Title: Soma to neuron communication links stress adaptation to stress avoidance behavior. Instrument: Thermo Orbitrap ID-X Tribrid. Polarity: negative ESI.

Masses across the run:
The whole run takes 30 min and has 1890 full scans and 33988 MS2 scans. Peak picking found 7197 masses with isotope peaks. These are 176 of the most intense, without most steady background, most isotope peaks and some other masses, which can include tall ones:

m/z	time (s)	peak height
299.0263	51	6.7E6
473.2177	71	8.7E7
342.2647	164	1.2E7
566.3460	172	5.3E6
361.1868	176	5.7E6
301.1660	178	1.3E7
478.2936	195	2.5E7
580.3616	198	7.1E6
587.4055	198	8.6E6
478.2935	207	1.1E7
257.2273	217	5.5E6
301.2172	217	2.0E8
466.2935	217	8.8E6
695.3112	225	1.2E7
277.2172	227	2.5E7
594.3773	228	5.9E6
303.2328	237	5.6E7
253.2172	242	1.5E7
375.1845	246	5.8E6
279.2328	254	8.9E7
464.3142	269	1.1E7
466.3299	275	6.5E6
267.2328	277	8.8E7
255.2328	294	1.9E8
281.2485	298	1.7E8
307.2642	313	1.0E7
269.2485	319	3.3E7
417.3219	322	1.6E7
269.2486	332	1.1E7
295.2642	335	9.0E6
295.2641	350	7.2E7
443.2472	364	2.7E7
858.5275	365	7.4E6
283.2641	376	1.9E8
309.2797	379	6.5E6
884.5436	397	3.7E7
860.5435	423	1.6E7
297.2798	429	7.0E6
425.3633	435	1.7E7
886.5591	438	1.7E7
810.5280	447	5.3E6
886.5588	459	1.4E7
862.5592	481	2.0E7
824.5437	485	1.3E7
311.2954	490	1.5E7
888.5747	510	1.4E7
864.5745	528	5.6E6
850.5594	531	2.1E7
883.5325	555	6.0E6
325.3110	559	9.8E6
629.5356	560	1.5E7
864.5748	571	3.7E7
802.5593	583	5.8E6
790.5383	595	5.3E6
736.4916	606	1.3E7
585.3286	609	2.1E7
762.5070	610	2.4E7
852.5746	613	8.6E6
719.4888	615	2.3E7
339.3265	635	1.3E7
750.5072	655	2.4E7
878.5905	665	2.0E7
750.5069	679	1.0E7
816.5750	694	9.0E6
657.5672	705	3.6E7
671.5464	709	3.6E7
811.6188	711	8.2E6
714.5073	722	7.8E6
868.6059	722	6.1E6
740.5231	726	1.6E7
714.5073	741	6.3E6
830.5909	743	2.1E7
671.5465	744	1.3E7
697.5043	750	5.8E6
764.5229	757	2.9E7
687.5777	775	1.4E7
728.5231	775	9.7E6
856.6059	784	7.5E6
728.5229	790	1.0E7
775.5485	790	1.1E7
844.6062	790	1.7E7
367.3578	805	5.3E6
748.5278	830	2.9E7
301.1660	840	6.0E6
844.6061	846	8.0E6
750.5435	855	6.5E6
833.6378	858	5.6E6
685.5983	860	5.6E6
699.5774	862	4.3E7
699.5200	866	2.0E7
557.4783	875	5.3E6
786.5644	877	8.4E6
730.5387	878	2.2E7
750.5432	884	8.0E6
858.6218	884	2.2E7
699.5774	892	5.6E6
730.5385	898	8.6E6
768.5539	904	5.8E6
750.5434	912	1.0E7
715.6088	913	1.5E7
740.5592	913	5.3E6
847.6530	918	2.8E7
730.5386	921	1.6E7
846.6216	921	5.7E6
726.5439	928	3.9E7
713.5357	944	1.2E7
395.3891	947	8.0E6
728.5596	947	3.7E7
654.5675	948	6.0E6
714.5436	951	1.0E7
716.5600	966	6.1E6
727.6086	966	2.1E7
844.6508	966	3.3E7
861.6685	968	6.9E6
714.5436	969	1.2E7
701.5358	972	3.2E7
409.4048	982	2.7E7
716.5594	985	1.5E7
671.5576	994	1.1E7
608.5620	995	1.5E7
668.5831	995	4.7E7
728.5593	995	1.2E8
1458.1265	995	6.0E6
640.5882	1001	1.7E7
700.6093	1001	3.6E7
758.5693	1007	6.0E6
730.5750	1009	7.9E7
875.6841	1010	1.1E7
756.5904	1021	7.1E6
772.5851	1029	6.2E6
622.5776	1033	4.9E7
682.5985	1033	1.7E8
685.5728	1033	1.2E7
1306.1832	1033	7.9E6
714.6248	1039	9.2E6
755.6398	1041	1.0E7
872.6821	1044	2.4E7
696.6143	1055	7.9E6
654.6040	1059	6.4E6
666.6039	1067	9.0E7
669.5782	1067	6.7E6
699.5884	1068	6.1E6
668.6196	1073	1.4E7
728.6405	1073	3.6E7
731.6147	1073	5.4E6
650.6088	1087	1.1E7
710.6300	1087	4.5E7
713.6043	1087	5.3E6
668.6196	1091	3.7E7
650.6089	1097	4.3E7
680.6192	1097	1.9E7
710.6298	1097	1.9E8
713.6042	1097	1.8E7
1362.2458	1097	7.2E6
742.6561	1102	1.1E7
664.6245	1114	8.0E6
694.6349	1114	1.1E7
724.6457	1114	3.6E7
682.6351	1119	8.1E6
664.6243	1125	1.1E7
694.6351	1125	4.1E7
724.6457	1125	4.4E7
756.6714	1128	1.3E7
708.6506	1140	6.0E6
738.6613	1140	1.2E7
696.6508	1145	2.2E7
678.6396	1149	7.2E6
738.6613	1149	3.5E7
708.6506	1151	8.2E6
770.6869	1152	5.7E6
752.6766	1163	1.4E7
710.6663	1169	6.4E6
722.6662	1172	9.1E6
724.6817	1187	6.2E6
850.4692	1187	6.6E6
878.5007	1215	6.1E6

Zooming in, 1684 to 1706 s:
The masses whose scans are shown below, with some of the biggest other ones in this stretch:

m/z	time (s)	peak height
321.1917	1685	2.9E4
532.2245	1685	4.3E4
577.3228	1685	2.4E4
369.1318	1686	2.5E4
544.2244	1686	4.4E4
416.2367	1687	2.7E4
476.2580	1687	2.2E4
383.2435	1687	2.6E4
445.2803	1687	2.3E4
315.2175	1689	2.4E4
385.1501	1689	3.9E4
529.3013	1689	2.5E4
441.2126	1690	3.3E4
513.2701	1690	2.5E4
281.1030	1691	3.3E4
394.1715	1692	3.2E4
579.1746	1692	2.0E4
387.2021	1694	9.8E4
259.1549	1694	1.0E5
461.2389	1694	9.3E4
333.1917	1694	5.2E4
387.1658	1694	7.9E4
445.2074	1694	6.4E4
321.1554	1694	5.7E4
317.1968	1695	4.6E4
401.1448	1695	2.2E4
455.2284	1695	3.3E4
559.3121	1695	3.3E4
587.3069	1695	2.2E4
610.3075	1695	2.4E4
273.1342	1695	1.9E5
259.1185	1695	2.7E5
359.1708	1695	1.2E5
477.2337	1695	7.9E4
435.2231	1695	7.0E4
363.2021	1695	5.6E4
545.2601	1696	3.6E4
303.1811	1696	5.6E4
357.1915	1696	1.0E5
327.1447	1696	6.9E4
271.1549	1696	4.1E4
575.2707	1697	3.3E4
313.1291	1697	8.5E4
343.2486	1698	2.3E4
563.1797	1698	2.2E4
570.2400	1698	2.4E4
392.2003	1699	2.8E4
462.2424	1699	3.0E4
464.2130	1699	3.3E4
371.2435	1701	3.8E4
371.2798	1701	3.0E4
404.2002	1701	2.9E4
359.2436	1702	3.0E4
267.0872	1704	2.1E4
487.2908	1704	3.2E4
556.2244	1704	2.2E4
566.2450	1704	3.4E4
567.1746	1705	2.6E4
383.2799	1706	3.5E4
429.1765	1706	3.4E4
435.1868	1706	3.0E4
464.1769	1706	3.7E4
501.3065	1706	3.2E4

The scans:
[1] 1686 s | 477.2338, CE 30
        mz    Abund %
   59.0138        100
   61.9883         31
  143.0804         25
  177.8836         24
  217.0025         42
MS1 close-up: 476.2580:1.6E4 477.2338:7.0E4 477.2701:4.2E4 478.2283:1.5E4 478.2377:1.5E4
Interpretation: Best ion formula, uncertain: C22H37O11-. A better scan would help confirm this. Some main peaks are unassigned, so the spectrum may be mixed.

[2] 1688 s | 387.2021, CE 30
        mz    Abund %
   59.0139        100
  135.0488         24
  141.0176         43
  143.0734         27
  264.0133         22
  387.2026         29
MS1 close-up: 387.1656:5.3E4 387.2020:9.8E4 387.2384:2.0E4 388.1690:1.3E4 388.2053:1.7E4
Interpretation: Best ion formula, uncertain: C19H31O8-. The spectrum may be mixed.

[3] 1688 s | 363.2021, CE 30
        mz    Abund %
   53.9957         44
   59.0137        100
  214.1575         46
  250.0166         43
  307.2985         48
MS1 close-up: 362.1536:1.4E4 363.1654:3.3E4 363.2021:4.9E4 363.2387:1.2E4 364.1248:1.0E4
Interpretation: Composition C17H31O8-; not identified further. A better scan would help confirm this. Confidence 0.96. The spectrum may be mixed.
Assigned peaks: m/z 59.0137 C2H3O2-

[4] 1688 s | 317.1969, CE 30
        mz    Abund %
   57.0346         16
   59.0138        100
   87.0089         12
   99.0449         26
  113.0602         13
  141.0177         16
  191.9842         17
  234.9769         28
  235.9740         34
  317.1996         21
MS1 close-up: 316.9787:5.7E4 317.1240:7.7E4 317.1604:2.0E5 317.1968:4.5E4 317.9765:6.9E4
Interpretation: Best ion formula, uncertain: C16H29O6-. Confidence 0.61. The spectrum may be mixed.
Assigned peaks: m/z 57.0346 C3H5O-; m/z 59.0138 C2H3O2-; m/z 87.0089 C3H3O3-; m/z 99.0449 C5H7O2-; m/z 113.0602 C6H9O2-; m/z 317.1996 C16H29O6- (precursor)

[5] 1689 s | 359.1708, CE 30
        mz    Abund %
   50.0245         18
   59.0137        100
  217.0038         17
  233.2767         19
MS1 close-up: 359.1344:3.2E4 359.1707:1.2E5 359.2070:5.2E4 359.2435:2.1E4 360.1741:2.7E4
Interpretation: Best ion formula, uncertain: C17H27O8-. Confidence 0.64. The spectrum may be mixed.
Assigned peaks: m/z 59.0137 C2H3O2-

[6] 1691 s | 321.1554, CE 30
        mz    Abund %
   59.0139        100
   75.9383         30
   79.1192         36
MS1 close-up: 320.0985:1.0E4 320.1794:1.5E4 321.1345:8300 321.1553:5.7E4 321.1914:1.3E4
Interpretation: Best ion formula, uncertain: C14H25O8-. A better scan would help confirm this. Confidence 0.87.
Assigned peaks: m/z 59.0139 C2H3O2-

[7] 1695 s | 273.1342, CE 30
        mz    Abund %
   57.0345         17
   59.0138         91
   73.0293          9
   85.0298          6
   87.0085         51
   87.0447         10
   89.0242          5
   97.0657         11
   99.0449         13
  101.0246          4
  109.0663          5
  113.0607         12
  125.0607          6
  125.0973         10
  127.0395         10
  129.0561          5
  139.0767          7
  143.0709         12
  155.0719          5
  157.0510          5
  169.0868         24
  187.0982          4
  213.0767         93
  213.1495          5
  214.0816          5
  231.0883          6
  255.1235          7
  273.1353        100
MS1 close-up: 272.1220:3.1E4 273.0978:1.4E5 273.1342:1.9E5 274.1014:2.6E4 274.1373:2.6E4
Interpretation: Composition C13H21O6-; not identified further. Confidence 1.00.
Assigned peaks: m/z 57.0345 C3H5O-; m/z 59.0138 C2H3O2-; m/z 73.0293 C3H5O2-; m/z 85.0298 C4H5O2- loss of C9H16O4; m/z 87.0085 C3H3O3- loss of C10H18O3; m/z 87.0447 C4H7O2- loss of C9H14O4; m/z 89.0242 C3H5O3- loss of C10H16O3; m/z 97.0657 C6H9O- loss of C7H12O5; m/z 99.0449 C5H7O2- loss of C8H14O4; m/z 101.0246 C4H5O3- loss of C9H16O3; m/z 109.0663 C7H9O- loss of C6H12O5; m/z 113.0607 C6H9O2- loss of C7H12O4; m/z 125.0607 C7H9O2- loss of C6H12O4; m/z 125.0973 C8H13O- loss of C5H8O5; m/z 127.0395 C6H7O3- loss of C7H14O3; m/z 129.0561 C6H9O3- loss of C7H12O3; m/z 139.0767 C8H11O2- loss of C5H10O4; m/z 143.0709 C7H11O3- loss of C6H10O3; m/z 155.0719 C8H11O3- loss of C5H10O3; m/z 157.0510 C7H9O4- loss of C6H12O2; m/z 169.0868 C9H13O3- loss of C4H8O3; m/z 187.0982 C9H15O4- loss of C4H6O2; m/z 213.0767 C10H13O5- loss of C3H8O; m/z 231.0883 C10H15O6- loss of C3H6; m/z 255.1235 C13H19O5- loss of H2O; m/z 273.1353 C13H21O6- (precursor)

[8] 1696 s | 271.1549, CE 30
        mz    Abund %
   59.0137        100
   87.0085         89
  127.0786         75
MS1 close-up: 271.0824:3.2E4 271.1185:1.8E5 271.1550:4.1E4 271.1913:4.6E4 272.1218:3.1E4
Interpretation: Composition C14H23O5-; not identified further. Confidence 0.96.
Assigned peaks: m/z 59.0137 C2H3O2-; m/z 87.0085 C3H3O3- loss of C11H20O2
Chance of each structure: dipentyl 2,3-dihydroxybutanedioate, CCCCCOC(=O)C(O)C(O)C(=O)OCCCCC as [M-H-H2O]-, p=0.08; 3,7-dihydroxy-4,4,6,8-tetramethyl-5-oxodec-9-enoic acid, C=CC(C)C(O)C(C)C(=O)C(C)(C)C(O)CC(=O)O as [M-H]-, p=0.06; something else, p=0.86

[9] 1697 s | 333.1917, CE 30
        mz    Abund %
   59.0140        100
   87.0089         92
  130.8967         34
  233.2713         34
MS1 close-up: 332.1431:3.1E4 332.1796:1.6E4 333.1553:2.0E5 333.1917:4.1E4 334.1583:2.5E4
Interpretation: Composition C16H29O7-; not identified further. Confidence 0.92.
Assigned peaks: m/z 59.0140 C2H3O2-; m/z 87.0089 C3H3O3-

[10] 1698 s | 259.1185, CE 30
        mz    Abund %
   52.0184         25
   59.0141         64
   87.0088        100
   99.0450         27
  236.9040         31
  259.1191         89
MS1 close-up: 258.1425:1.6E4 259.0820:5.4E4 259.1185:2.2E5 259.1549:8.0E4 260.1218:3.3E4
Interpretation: Composition C12H19O6-; not identified further. Confidence 0.90.
Assigned peaks: m/z 59.0141 C2H3O2-; m/z 87.0088 C3H3O3- loss of C9H16O3; m/z 99.0450 C5H7O2- loss of C7H12O4; m/z 259.1191 C12H19O6- (precursor)
Chance of each structure for C12H20O6 [M-H]-: 8-[(2S,4S)-2,4-dihydroxy-3-oxooxolan-2-yl]octanoic acid, O=C(O)CCCCCCCC1(O)OCC(O)C1=O, p=0.18; CC1(C)C(=O)C1(O)C1(O)C(C)(C)C1(O)C(O)CO, p=0.07; CC(C)=C(O)C1(O)C(O)C(O)C(O)(C=O)C1(C)C, p=0.06; something else, p=0.69

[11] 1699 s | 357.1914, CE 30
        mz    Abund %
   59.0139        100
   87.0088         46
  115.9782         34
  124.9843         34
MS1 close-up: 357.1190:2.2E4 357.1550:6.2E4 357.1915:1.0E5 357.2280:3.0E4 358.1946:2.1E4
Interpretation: Composition C18H29O7-; not identified further. Confidence 0.95.
Assigned peaks: m/z 59.0139 C2H3O2-; m/z 87.0088 C3H3O3-

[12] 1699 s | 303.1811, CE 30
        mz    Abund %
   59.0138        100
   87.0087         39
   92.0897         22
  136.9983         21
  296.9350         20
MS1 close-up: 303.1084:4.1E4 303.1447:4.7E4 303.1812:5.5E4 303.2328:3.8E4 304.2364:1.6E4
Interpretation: Composition C15H27O6-; not identified further. Confidence 0.91.
Assigned peaks: m/z 59.0138 C2H3O2-; m/z 87.0087 C3H3O3-

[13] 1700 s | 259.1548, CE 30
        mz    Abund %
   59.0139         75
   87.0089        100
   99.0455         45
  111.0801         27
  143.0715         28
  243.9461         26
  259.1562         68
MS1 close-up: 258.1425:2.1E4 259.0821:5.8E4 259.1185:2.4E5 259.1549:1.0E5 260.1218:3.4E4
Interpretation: Composition C13H23O5-; not identified further. Confidence 1.00.
Assigned peaks: m/z 59.0139 C2H3O2-; m/z 87.0089 C3H3O3- loss of C10H20O2; m/z 99.0455 C5H7O2- loss of C8H16O3; m/z 143.0715 C7H11O3- loss of C6H12O2; m/z 259.1562 C13H23O5- (precursor)

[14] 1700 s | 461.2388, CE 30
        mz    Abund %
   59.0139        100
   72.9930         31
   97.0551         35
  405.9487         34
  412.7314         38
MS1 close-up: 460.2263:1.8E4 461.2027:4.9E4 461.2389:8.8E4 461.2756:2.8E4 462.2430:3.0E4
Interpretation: Composition C22H37O10-; not identified further. A better scan would help confirm this. Confidence 0.93. The spectrum may be mixed.
Assigned peaks: m/z 59.0139 C2H3O2-; m/z 72.9930 C2HO3-

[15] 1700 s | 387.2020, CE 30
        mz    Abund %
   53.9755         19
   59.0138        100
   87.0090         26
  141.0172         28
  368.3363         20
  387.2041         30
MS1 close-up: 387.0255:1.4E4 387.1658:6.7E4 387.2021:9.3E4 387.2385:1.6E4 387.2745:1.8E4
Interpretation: Best ion formula, uncertain: C19H31O8-. Confidence 0.85. The spectrum may be mixed.
Assigned peaks: m/z 59.0138 C2H3O2-; m/z 87.0090 C3H3O3-; m/z 387.2041 C19H31O8- (precursor)

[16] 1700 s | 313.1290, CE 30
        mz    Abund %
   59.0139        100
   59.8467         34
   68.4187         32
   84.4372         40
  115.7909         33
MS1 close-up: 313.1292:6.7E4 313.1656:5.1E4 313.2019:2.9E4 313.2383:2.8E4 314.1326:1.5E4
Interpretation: Composition C15H21O7-; not identified further. A better scan would help confirm this. The spectrum may be mixed.

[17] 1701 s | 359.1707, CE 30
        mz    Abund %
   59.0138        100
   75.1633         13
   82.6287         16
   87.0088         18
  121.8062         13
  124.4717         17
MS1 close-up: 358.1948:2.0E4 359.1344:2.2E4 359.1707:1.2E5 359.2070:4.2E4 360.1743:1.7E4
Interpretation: Composition C17H27O8-; not identified further. Confidence 0.97.
Assigned peaks: m/z 59.0138 C2H3O2-; m/z 87.0088 C3H3O3-

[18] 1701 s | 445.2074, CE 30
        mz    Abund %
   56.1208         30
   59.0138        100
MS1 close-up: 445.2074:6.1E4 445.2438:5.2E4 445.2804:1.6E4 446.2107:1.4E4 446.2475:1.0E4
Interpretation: Best ion formula, uncertain: C21H33O10-. This ion alone may not settle the call. Confidence 0.83. The spectrum may be mixed.
Assigned peaks: m/z 59.0138 C2H3O2-

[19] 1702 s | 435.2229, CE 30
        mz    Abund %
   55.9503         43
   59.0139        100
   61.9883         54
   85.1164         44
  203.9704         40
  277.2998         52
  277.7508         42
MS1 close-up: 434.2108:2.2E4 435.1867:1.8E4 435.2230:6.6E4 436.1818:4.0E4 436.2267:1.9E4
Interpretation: Best ion formula, uncertain: C20H35O10-. A better scan would help confirm this. Some main peaks are unassigned, so the spectrum may be mixed.

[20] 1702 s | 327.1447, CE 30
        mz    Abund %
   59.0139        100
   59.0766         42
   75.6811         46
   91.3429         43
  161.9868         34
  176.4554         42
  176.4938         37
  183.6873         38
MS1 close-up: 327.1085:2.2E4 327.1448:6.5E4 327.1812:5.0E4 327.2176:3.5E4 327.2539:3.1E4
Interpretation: Best ion formula, uncertain: C16H23O7-. Some main peaks are unassigned, so the spectrum may be mixed. The spectrum may be mixed.

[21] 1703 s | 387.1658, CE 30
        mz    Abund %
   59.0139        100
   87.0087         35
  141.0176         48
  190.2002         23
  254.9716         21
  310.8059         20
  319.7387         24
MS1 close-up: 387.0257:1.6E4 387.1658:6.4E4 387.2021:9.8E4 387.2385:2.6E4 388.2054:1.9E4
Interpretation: Best ion formula, uncertain: C18H27O9-. A better scan would help confirm this. The spectrum may be mixed.

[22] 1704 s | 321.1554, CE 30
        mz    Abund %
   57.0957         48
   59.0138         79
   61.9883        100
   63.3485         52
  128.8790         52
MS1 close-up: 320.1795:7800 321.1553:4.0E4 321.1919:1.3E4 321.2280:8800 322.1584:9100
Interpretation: Composition C14H25O8-; not identified further. A better scan would help confirm this. Some main peaks are unassigned, so the spectrum may be mixed. The spectrum may be mixed.

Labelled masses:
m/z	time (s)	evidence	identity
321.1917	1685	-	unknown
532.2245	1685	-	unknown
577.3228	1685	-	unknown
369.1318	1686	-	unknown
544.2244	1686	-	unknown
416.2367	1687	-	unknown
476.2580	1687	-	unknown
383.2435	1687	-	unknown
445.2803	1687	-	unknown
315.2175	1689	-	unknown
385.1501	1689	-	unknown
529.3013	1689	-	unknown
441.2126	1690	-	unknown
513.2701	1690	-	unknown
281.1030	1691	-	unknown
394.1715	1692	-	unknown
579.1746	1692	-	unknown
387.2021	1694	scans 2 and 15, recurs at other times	tentatively C19H31O8- (the spectrum may be mixed) (perhaps background, or a peak's tail)
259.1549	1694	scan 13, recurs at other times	C13H23O5- (perhaps background, or a peak's tail)
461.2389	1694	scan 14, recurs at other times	probably C22H37O10- (the spectrum may be mixed) (perhaps background, or a peak's tail)
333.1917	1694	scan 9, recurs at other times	C16H29O7- (perhaps background, or a peak's tail)
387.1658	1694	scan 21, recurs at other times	tentatively C18H27O9- (the spectrum may be mixed) (perhaps background, or a peak's tail)
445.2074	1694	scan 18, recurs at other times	tentatively C21H33O10- (the spectrum may be mixed) (perhaps background, or a peak's tail)
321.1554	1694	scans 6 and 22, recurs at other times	tentatively C14H25O8- (perhaps background, or a peak's tail)
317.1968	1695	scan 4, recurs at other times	tentatively C16H29O6- (the spectrum may be mixed) (perhaps background, or a peak's tail)
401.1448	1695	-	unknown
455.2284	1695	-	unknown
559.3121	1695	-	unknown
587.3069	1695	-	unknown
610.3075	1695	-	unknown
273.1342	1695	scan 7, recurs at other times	C13H21O6- (perhaps background, or a peak's tail)
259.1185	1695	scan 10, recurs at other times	C12H19O6- (perhaps background, or a peak's tail)
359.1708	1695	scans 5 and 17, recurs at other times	tentatively C17H27O8- (the spectrum may be mixed) (perhaps background, or a peak's tail)
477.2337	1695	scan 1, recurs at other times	tentatively C22H37O11- (the spectrum may be mixed) (perhaps background, or a peak's tail)
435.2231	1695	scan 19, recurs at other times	tentatively C20H35O10- (the spectrum may be mixed) (perhaps background, or a peak's tail)
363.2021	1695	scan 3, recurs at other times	probably C17H31O8- (the spectrum may be mixed) (perhaps background, or a peak's tail)
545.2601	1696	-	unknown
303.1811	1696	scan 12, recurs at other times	C15H27O6- (perhaps background, or a peak's tail)
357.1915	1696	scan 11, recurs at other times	C18H29O7- (perhaps background, or a peak's tail)
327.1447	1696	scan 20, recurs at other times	tentatively C16H23O7- (the spectrum may be mixed) (perhaps background, or a peak's tail)
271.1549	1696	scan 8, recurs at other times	C14H23O5- (perhaps background, or a peak's tail)
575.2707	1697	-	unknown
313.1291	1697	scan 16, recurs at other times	probably C15H21O7- (the spectrum may be mixed) (perhaps background, or a peak's tail)
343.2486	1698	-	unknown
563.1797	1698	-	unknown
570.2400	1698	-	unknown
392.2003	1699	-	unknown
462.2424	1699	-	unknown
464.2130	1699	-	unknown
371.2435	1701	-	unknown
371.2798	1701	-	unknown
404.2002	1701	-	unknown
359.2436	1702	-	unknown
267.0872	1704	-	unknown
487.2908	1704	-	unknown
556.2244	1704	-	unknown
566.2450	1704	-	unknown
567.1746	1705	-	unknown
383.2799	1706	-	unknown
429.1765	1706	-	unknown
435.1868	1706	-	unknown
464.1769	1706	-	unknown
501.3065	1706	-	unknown